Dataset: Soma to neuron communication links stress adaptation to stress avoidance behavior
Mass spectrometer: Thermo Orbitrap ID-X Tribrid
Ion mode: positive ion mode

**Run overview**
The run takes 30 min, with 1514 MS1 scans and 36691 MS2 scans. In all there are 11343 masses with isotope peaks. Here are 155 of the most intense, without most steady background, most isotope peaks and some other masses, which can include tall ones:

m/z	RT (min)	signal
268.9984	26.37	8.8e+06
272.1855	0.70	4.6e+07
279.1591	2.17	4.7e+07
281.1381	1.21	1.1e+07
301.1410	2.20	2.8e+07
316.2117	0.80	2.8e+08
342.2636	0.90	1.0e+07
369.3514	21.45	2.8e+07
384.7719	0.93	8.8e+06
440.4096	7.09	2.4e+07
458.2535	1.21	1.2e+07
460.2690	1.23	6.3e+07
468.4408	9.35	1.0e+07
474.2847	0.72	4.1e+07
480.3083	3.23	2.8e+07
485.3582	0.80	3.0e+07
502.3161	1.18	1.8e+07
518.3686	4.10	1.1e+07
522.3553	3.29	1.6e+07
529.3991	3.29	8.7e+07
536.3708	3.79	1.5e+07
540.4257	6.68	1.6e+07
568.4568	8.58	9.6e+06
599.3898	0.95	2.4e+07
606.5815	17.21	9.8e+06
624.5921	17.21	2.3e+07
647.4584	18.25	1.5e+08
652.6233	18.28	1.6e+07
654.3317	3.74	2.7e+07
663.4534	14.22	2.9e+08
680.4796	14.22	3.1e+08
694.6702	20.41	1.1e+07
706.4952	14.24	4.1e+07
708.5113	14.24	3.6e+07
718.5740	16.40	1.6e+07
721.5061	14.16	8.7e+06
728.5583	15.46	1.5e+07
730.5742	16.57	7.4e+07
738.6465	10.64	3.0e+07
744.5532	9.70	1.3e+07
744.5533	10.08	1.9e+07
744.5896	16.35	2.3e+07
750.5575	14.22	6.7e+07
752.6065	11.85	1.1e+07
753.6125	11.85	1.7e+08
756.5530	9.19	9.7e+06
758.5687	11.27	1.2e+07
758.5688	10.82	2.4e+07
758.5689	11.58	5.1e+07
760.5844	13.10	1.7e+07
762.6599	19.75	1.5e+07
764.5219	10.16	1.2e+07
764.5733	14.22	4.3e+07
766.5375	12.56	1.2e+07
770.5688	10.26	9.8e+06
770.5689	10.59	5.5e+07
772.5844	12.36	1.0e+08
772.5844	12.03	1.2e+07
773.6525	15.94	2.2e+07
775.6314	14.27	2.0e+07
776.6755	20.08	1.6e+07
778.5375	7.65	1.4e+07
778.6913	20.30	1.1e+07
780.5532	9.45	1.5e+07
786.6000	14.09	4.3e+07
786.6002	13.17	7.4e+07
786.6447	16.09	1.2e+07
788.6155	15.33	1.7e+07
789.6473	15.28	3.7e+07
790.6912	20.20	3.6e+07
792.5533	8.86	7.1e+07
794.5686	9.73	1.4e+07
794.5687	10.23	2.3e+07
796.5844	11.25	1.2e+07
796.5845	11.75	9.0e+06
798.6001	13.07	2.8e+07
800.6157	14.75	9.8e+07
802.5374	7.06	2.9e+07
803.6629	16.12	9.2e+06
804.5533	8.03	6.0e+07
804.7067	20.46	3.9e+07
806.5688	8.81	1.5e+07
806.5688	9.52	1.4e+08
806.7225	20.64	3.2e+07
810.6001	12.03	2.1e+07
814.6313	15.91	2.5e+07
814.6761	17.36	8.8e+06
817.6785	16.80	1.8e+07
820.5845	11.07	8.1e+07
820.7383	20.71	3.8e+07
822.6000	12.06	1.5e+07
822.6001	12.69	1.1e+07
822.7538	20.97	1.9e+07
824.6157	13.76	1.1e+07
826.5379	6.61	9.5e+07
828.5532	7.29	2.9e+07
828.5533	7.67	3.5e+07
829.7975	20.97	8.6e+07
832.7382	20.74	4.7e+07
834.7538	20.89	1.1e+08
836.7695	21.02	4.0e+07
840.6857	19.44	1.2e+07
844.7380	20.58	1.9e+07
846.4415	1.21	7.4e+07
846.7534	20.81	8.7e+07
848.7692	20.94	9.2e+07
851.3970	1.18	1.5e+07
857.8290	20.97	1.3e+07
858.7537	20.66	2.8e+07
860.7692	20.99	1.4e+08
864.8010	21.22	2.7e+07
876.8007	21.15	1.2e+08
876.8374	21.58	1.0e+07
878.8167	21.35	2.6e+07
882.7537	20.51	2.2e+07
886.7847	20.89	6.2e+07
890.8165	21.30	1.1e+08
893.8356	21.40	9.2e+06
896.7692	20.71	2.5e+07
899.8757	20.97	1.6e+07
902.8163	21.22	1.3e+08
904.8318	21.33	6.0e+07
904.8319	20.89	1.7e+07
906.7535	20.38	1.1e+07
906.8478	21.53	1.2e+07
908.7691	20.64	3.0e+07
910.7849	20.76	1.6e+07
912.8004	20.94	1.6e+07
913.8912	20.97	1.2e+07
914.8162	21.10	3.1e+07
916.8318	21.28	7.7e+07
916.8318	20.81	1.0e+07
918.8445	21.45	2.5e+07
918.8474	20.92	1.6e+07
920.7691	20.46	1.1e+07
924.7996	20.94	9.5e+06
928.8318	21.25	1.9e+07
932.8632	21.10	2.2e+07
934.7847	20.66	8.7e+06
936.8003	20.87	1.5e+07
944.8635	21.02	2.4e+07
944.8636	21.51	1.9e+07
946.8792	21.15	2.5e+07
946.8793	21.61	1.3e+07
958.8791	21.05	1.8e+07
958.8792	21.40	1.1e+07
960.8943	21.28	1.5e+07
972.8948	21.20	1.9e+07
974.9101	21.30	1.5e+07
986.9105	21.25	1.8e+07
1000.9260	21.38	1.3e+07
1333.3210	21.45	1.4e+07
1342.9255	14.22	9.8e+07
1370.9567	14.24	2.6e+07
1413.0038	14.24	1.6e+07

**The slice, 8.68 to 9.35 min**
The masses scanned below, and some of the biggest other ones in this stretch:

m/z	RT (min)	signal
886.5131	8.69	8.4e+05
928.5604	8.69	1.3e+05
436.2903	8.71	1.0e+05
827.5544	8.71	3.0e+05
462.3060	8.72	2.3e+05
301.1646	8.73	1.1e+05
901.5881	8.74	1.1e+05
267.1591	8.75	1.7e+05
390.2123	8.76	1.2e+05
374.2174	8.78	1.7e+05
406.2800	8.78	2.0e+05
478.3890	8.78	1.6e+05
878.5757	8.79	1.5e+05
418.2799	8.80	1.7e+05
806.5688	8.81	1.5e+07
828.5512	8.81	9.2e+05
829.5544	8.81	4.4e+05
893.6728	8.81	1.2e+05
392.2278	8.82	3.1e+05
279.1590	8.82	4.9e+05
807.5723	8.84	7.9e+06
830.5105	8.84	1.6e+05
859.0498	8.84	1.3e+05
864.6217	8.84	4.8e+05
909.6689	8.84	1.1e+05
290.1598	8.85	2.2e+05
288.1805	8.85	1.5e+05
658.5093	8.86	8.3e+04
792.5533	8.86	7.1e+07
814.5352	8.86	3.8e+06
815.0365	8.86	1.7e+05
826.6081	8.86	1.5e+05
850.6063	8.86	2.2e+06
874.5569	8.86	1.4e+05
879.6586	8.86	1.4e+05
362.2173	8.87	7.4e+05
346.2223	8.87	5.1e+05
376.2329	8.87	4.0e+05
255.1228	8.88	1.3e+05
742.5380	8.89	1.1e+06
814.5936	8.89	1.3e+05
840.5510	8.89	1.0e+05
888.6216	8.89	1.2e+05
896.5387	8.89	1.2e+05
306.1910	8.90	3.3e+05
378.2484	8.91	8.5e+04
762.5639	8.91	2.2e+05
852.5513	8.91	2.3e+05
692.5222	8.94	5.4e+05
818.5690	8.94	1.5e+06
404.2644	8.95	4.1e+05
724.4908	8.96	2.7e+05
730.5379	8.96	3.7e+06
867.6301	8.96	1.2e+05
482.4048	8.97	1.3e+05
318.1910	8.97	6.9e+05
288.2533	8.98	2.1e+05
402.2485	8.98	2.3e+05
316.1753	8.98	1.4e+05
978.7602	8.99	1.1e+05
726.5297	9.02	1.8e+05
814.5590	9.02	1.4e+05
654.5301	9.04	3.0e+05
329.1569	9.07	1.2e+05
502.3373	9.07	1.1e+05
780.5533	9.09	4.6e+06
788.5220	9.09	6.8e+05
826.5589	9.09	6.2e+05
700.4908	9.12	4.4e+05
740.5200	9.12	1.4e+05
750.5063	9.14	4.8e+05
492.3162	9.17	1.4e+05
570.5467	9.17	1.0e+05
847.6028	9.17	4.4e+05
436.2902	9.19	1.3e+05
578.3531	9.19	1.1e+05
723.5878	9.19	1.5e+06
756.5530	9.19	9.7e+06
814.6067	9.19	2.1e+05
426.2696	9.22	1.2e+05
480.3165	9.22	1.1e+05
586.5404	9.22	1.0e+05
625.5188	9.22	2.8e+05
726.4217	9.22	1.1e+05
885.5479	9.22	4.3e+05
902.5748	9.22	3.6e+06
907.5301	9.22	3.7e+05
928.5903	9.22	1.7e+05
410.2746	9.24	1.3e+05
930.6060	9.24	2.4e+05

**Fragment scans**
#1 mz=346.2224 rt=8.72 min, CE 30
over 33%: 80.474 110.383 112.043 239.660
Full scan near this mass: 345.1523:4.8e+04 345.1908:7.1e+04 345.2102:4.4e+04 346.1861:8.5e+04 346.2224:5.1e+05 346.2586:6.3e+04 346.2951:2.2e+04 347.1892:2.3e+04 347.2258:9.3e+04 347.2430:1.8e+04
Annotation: Ion formula probably C17H32NO6+. A better scan would help confirm this. Much of the strong signal is not assigned to this ion.

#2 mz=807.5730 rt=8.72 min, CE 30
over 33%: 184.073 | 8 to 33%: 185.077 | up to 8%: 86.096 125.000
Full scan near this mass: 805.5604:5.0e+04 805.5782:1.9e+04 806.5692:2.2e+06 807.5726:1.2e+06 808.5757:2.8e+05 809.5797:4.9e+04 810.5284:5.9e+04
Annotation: [M+H]+ of PC 38:6, C46H80NO8P. What was isolated is the M+1 isotope of that ion. Estimated probability 0.92.

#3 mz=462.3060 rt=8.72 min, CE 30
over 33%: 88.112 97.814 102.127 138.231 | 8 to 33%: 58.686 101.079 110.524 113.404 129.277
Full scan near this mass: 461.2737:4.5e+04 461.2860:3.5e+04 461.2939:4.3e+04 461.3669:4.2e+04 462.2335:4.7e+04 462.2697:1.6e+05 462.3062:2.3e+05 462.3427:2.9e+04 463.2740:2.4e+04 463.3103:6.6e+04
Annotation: Likely siloxane background ion. A better scan would help confirm this. Estimated probability 0.93. The spectrum may be mixed.

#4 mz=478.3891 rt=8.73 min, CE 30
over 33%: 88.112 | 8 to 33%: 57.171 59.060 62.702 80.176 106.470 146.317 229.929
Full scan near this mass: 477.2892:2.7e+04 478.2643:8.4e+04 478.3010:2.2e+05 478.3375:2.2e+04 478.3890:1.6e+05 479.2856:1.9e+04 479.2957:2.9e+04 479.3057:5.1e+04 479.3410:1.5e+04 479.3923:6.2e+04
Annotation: Ion formula probably C29H52NO4+. Estimated probability 0.54. The spectrum may be mixed.
Peaks:
  88.112: C5H14N+

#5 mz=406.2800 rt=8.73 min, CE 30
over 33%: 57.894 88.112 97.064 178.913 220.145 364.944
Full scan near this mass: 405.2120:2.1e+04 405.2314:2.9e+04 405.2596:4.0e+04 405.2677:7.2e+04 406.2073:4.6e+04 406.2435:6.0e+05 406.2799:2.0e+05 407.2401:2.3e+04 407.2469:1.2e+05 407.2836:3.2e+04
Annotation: Ion formula probably C20H40NO7+. Another ion of the same compound would help confirm this. Estimated probability 0.61. The spectrum may be mixed.
Peaks:
  88.112: C5H14N+
  97.064: C6H9O+
  220.145: C14H20O2+•

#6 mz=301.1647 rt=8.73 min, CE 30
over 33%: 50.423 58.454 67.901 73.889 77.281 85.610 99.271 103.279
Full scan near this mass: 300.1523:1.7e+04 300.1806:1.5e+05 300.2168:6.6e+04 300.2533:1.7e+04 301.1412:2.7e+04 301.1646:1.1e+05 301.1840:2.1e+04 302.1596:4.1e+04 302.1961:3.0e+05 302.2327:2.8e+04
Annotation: Ion formula probably C15H25O6+. Another ion of the same compound would help confirm this. Much of the strong signal is not assigned to this ion.

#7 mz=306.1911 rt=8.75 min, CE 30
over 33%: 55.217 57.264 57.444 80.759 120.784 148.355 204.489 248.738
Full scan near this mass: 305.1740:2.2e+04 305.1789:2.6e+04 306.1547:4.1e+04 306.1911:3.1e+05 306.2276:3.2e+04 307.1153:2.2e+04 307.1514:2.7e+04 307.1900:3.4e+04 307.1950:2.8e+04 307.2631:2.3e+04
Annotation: Ion formula probably C14H28NO6+. A better scan would help confirm this. Much of the strong signal is not assigned to this ion.

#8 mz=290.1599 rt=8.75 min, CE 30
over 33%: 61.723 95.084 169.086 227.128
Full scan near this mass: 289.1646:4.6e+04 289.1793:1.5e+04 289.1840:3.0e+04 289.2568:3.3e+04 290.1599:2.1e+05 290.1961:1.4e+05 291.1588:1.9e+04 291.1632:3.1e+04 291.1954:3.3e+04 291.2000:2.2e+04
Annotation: Ion formula probably C13H24NO6+. Estimated probability 0.73.
Peaks:
  169.086: C9H13O3+
  227.128: C12H19O4+

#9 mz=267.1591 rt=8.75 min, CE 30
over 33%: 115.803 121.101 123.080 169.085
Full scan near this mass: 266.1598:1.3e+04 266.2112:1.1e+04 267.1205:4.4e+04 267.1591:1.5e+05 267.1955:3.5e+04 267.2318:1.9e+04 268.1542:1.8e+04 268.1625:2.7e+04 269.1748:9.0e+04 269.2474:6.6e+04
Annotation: The ion is C15H23O4+. Estimated probability 0.99.
Peaks:
  121.101: C9H13+
  123.080: C8H11O+
  169.085: C9H13O3+

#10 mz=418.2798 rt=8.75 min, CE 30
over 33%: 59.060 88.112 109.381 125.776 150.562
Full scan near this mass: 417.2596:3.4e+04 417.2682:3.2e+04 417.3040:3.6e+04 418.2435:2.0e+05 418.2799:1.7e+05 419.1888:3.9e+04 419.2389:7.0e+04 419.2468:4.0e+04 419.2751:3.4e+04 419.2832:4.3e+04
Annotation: Ion formula probably C21H40NO7+. A better scan would help confirm this. Much of the strong signal is not assigned to this ion. The spectrum may be mixed.

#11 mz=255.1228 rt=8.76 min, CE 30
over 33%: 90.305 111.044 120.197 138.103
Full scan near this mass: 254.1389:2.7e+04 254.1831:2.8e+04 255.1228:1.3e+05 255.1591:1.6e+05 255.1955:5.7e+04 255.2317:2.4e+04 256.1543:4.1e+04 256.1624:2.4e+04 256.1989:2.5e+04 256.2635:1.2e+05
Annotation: Ion formula probably C13H19O5+. Another ion of the same compound would help confirm this. The spectrum may be mixed.

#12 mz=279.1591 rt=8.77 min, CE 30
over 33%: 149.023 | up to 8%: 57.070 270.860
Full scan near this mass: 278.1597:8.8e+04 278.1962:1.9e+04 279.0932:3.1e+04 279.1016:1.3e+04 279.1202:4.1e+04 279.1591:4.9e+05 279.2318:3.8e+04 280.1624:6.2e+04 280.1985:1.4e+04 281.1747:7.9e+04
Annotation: [M+H]+ of C16H22O4; a weak lead is Dibutyl phthalate, CCCCOC(=O)c1ccccc1C(=O)OCCCC or something close to it. Estimated probability 0.63. Likely class: Benzene and substituted derivatives.
Peaks:
  57.070: C4H9+
  149.023: C8H5O3+
Chance of each structure for C16H22O4 [M+H]+:
  32% Dibutyl phthalate, CCCCOC(=O)c1ccccc1C(=O)OCCCC
  10% Diisobutyl phthalate, CC(C)COC(=O)c1ccccc1C(=O)OCC(C)C
  7% Octyl hydrogen phthalate, CCCCCCCCOC(=O)c1ccccc1C(=O)O
  4% 2-(2-methylheptoxycarbonyl)benzoic acid, CCCCCC(C)COC(=O)c1ccccc1C(=O)O
  47% something else

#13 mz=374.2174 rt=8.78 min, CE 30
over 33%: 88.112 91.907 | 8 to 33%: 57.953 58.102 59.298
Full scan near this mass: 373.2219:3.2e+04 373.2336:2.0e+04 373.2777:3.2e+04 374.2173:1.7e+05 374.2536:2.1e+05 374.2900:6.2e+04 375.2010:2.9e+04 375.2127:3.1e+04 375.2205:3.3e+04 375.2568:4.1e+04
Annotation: Ion formula probably C18H32NO7+. A better scan would help confirm this. Much of the strong signal is not assigned to this ion. The spectrum may be mixed.

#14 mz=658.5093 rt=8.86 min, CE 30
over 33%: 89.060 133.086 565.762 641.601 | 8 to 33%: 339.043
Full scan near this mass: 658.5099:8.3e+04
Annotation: Ion C33H72NO11+, likely [M+NH4]+ of C33H68O11; structure open. Estimated probability 0.72.
Peaks:
  89.060: C4H9O2+
  133.086: C6H13O3+
Chance of each structure for C33H68O11 [M+NH4]+:
  22% C13-Alcohol-10-ethoxylate, CCCCCCCCCCCCCOCCOCCOCCOCCOCCOCCOCCOCCOCCOCCO
  78% something else

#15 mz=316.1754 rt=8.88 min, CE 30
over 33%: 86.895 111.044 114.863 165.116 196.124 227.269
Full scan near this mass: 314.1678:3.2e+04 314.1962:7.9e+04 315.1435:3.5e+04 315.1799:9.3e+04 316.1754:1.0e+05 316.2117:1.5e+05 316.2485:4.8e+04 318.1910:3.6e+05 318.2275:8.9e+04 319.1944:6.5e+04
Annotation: Ion formula probably C15H26NO6+. A better scan would help confirm this. Much of the strong signal is not assigned to this ion. The spectrum may be mixed.

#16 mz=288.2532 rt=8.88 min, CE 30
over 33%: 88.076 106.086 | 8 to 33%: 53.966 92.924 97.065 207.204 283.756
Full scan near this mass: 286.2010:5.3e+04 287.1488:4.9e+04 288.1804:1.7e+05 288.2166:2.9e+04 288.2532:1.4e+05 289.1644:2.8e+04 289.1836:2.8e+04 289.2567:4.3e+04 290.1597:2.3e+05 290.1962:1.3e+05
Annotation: [M+H]+ of C16H33NO3; a weak lead is Lauryl diethanolamide, CCCCCCCCCCCC(=O)N(CCO)CCO or something close to it. Estimated probability 0.56. The spectrum may be mixed.
Peaks:
  88.076: C4H10NO+
  97.065: C6H9O+
  106.086: C4H12NO2+

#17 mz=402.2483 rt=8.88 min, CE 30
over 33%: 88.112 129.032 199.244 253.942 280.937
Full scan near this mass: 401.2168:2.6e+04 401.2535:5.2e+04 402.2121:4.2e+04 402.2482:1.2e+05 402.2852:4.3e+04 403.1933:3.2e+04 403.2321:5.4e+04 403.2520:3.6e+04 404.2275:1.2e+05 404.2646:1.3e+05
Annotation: Ion formula probably C20H36NO7+. A better scan would help confirm this.

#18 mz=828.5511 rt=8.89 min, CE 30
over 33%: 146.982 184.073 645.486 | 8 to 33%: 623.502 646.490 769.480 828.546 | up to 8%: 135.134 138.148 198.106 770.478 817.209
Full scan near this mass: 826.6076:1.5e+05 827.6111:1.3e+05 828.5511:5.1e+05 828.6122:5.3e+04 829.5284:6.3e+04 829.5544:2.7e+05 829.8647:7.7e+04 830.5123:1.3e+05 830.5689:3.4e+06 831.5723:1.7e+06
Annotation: A weak lead: PC 38:6, C46H80NO8P, [M+Na]+. Estimated probability 0.65.
Peaks:
  146.982: C2H5NaO4P+
  623.502: C41H67O4+
  828.546: C46H80NNaO8P+ (precursor)

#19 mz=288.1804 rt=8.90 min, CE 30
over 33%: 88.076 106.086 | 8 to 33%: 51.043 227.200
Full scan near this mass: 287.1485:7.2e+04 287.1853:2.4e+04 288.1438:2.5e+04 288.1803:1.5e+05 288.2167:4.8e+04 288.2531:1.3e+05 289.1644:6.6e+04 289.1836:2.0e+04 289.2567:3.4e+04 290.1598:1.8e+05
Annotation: The ion is C14H26NO5+. A better scan would help confirm this. Estimated probability 0.96. The spectrum may be mixed.
Peaks:
  88.076: C4H10NO+
  106.086: C4H12NO2+

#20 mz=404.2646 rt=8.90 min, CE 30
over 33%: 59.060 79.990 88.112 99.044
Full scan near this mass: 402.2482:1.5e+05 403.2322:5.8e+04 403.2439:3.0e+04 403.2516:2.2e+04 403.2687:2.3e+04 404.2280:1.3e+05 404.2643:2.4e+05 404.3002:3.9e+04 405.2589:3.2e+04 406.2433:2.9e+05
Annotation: Ion formula probably C20H38NO7+. A better scan would help confirm this. Estimated probability 0.84.
Peaks:
  79.990: C4O2+•
  88.112: C5H14N+
  99.044: C5H7O2+

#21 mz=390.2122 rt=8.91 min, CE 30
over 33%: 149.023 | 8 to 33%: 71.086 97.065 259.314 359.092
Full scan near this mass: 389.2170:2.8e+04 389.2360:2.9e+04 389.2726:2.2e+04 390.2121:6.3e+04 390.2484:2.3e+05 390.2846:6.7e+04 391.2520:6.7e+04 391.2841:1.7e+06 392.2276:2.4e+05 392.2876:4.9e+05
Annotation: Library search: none. Formula: undetermined. Small ions: 97.065 C6H9O+, 71.086 C5H11+. The spectrum may be mixed.

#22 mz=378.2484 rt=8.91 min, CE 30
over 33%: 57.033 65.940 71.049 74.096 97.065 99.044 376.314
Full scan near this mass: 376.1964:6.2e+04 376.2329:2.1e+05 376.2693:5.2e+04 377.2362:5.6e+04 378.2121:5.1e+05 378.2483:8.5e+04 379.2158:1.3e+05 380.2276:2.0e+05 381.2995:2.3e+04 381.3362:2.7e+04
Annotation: Ion formula probably C18H36NO7+. Estimated probability 0.81. The spectrum may be mixed.
Peaks:
  57.033: C3H5O+
  71.049: C4H7O+
  97.065: C6H9O+
  99.044: C5H7O2+

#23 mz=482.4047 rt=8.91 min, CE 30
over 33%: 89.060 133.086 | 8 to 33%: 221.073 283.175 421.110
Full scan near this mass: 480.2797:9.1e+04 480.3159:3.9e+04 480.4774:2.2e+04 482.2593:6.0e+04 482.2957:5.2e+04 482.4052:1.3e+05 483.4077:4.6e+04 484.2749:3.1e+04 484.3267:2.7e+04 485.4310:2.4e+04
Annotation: Ion C25H56NO7+, likely [M+NH4]+ of C25H52O7; structure open. Estimated probability 0.92. Likely class: Organooxygen compounds. A better scan would help confirm this.
Peaks:
  283.175: C12H27O7+

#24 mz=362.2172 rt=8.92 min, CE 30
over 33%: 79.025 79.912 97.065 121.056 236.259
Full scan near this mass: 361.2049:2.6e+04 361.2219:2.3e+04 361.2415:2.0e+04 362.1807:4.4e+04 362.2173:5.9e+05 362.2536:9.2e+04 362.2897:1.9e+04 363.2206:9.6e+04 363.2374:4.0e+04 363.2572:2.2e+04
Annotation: The ion is C17H32NO7+. A better scan would help confirm this. Much of the strong signal is not assigned to this ion.

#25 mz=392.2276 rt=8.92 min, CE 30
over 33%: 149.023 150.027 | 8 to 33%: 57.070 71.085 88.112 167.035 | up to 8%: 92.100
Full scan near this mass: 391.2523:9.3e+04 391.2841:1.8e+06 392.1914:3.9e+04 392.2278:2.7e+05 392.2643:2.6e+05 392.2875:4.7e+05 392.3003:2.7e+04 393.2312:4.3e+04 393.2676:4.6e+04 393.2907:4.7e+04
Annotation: Ion formula probably C18H34NO8+. This spectrum alone may not be enough to confirm it. Estimated probability 0.73. The spectrum may be mixed.
Peaks:
  57.070: C4H9+
  71.085: C5H11+
  149.023: C8H5O3+

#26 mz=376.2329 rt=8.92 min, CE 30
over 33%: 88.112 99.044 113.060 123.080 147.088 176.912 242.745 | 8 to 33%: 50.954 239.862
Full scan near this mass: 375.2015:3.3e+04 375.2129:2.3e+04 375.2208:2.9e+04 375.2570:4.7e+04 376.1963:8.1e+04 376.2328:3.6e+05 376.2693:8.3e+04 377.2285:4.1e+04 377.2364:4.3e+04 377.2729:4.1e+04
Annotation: Ion formula probably C18H34NO7+. A better scan would help confirm this. Estimated probability 0.88.
Peaks:
  88.112: C5H14N+
  99.044: C5H7O2+
  113.060: C6H9O2+
  123.080: C8H11O+

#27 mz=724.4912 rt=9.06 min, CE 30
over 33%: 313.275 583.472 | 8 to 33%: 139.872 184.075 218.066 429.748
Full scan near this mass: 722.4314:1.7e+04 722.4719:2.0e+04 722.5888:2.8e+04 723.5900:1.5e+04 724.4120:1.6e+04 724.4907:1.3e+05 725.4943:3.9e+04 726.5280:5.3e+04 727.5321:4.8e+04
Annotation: Ion formula probably C40H71NO8P+.

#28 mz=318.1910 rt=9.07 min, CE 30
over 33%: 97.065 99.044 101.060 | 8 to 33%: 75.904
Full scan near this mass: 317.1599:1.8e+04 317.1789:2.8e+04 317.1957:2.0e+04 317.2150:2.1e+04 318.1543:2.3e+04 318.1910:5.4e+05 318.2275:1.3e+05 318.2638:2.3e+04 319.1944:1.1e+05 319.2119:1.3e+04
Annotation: Ion formula probably C15H28NO6+. Estimated probability 0.90.
Peaks:
  97.065: C6H9O+
  99.044: C5H7O2+
  101.060: C5H9O2+

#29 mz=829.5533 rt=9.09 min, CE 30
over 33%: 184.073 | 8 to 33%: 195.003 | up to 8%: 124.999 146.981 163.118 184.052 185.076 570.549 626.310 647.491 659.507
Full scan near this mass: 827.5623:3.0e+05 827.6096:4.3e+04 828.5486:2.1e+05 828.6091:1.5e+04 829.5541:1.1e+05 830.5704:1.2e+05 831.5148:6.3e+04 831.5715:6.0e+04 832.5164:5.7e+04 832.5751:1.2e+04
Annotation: Ion formula probably C46H80NNaO8P+. What was isolated is the M+1 isotope of that ion. Estimated probability 0.86.

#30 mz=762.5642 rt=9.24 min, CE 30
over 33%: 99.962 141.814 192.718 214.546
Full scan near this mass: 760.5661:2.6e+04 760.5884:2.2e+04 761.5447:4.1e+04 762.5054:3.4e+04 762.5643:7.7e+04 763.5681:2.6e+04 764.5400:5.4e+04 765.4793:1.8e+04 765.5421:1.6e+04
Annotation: Ion formula probably C41H81NO9P+. Another ion of the same compound would help confirm this. Much of the strong signal is not assigned to this ion.

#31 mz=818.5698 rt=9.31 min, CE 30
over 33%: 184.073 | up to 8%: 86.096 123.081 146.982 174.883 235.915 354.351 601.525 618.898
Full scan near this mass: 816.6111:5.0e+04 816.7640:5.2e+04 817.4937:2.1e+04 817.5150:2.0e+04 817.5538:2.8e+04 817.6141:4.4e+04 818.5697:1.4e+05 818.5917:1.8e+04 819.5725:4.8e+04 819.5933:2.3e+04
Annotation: Ion C47H81NO8P+, likely [M+H]+ of C47H80NO8P; structure open. Estimated probability 0.93. Likely class: Glycerophospholipids.
Peaks:
  184.073: C5H15NO4P+

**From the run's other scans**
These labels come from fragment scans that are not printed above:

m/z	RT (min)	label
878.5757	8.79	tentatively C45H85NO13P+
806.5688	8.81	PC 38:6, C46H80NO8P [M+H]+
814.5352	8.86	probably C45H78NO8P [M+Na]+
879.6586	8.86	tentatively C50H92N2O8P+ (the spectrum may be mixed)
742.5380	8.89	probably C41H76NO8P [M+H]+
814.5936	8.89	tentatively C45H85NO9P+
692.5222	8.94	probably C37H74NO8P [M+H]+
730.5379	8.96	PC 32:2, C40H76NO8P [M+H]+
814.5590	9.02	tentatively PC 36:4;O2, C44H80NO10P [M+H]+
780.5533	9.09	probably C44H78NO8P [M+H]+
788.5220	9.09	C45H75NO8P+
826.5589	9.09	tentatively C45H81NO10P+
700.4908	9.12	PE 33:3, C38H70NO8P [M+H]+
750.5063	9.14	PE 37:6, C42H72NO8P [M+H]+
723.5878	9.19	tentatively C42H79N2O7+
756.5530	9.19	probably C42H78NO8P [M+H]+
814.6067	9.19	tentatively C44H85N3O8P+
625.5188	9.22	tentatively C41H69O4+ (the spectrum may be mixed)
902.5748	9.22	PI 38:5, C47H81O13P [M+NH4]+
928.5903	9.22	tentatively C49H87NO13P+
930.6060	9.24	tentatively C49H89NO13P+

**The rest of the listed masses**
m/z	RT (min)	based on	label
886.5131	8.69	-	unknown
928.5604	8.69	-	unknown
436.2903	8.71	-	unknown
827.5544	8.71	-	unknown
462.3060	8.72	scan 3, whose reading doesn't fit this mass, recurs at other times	unknown (perhaps background, or a peak's tail)
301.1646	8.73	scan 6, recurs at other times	tentatively C15H25O6+ (the spectrum may be mixed) (perhaps background, or a peak's tail)
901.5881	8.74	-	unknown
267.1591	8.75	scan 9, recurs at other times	C15H23O4+ (perhaps background, or a peak's tail)
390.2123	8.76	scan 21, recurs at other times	unknown (perhaps background, or a peak's tail)
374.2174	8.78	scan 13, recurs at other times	tentatively C18H32NO7+ (the spectrum may be mixed) (perhaps background, or a peak's tail)
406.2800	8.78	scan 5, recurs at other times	tentatively C20H40NO7+ (the spectrum may be mixed) (perhaps background, or a peak's tail)
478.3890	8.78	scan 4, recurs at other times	tentatively C29H52NO4+ (the spectrum may be mixed) (perhaps background, or a peak's tail)
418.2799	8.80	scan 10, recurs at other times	tentatively C21H40NO7+ (the spectrum may be mixed) (perhaps background, or a peak's tail)
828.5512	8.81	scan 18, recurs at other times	tentatively PC 38:6, C46H80NO8P [M+Na]+ (perhaps background, or a peak's tail)
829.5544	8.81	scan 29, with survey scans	probably an isotope peak of 828.5512
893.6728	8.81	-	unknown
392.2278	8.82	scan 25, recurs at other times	tentatively C18H34NO8+ (the spectrum may be mixed) (perhaps background, or a peak's tail)
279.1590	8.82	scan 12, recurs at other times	tentatively Dibutyl phthalate or an isomer, C16H22O4 [M+H]+, usually a lab contaminant (perhaps background, or a peak's tail)
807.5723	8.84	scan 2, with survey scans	probably an isotope peak of 806.5688
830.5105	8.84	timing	probably [M+K]+ of the molecule that gives 814.5352 (C45H78NO8P)
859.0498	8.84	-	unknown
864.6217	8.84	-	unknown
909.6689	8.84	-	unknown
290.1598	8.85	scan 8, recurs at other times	tentatively C13H24NO6+ (perhaps background, or a peak's tail)
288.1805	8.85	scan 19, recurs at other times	probably C14H26NO5+ (the spectrum may be mixed) (perhaps background, or a peak's tail)
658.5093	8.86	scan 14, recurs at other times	probably C33H68O11 [M+NH4]+ (perhaps background, or a peak's tail)
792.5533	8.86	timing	probably [M+H]+ of the molecule that gives 814.5352 (C45H78NO8P)
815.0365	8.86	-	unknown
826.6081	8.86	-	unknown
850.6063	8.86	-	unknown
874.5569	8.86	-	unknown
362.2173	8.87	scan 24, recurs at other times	probably C17H32NO7+ (the spectrum may be mixed) (perhaps background, or a peak's tail)
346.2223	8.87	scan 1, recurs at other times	tentatively C17H32NO6+ (the spectrum may be mixed) (perhaps background, or a peak's tail)
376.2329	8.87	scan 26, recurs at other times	tentatively C18H34NO7+ (perhaps background, or a peak's tail)
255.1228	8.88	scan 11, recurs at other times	tentatively C13H19O5+ (the spectrum may be mixed) (perhaps background, or a peak's tail)
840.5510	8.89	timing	probably [M+Na]+ of the molecule that gives 818.5690 (C47H80NO8P)
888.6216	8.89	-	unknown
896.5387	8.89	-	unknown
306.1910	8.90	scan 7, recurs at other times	tentatively C14H28NO6+ (the spectrum may be mixed) (perhaps background, or a peak's tail)
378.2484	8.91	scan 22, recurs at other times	tentatively C18H36NO7+ (the spectrum may be mixed) (perhaps background, or a peak's tail)
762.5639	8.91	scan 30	tentatively C41H81NO9P+ (the spectrum may be mixed)
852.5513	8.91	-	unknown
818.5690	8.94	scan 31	probably C47H80NO8P [M+H]+
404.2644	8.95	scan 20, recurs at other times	tentatively C20H38NO7+ (perhaps background, or a peak's tail)
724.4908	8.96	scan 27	tentatively C40H71NO8P+
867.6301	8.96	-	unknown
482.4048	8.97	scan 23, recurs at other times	probably C25H52O7 [M+NH4]+ (perhaps background, or a peak's tail)
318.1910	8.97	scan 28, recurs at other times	tentatively C15H28NO6+ (perhaps background, or a peak's tail)
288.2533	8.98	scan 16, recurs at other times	tentatively Lauryl diethanolamide or an isomer, C16H33NO3 [M+H]+ (the spectrum may be mixed), usually a lab contaminant (perhaps background, or a peak's tail)
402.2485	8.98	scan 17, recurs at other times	tentatively C20H36NO7+ (perhaps background, or a peak's tail)
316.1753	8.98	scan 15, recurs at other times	tentatively C15H26NO6+ (the spectrum may be mixed) (perhaps background, or a peak's tail)
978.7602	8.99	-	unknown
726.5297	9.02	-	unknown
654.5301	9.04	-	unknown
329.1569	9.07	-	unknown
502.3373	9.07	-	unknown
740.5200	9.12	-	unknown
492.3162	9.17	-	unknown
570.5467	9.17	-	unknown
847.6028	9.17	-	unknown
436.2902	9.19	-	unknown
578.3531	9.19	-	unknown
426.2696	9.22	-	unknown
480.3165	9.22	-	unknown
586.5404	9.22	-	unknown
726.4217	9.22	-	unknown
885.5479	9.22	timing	probably [M+H]+ of the molecule that gives 902.5748 (PI 38:5)
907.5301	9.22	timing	probably [M+Na]+ of the molecule that gives 902.5748 (PI 38:5)
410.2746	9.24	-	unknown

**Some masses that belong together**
- At 8.86 min, 3 masses probably come from one molecule, C45H78NO8P: 814.5352 [M+Na]+, 792.5533 [M+H]+ and 830.5105 [M+K]+.
- At 8.94 min, 2 masses probably come from one molecule, C47H80NO8P: 818.5690 [M+H]+ and 840.5510 [M+Na]+.
- At 9.22 min, 3 masses probably come from one molecule, PI 38:5 (C47H81O13P): 902.5748 [M+NH4]+, 885.5479 [M+H]+ and 907.5301 [M+Na]+.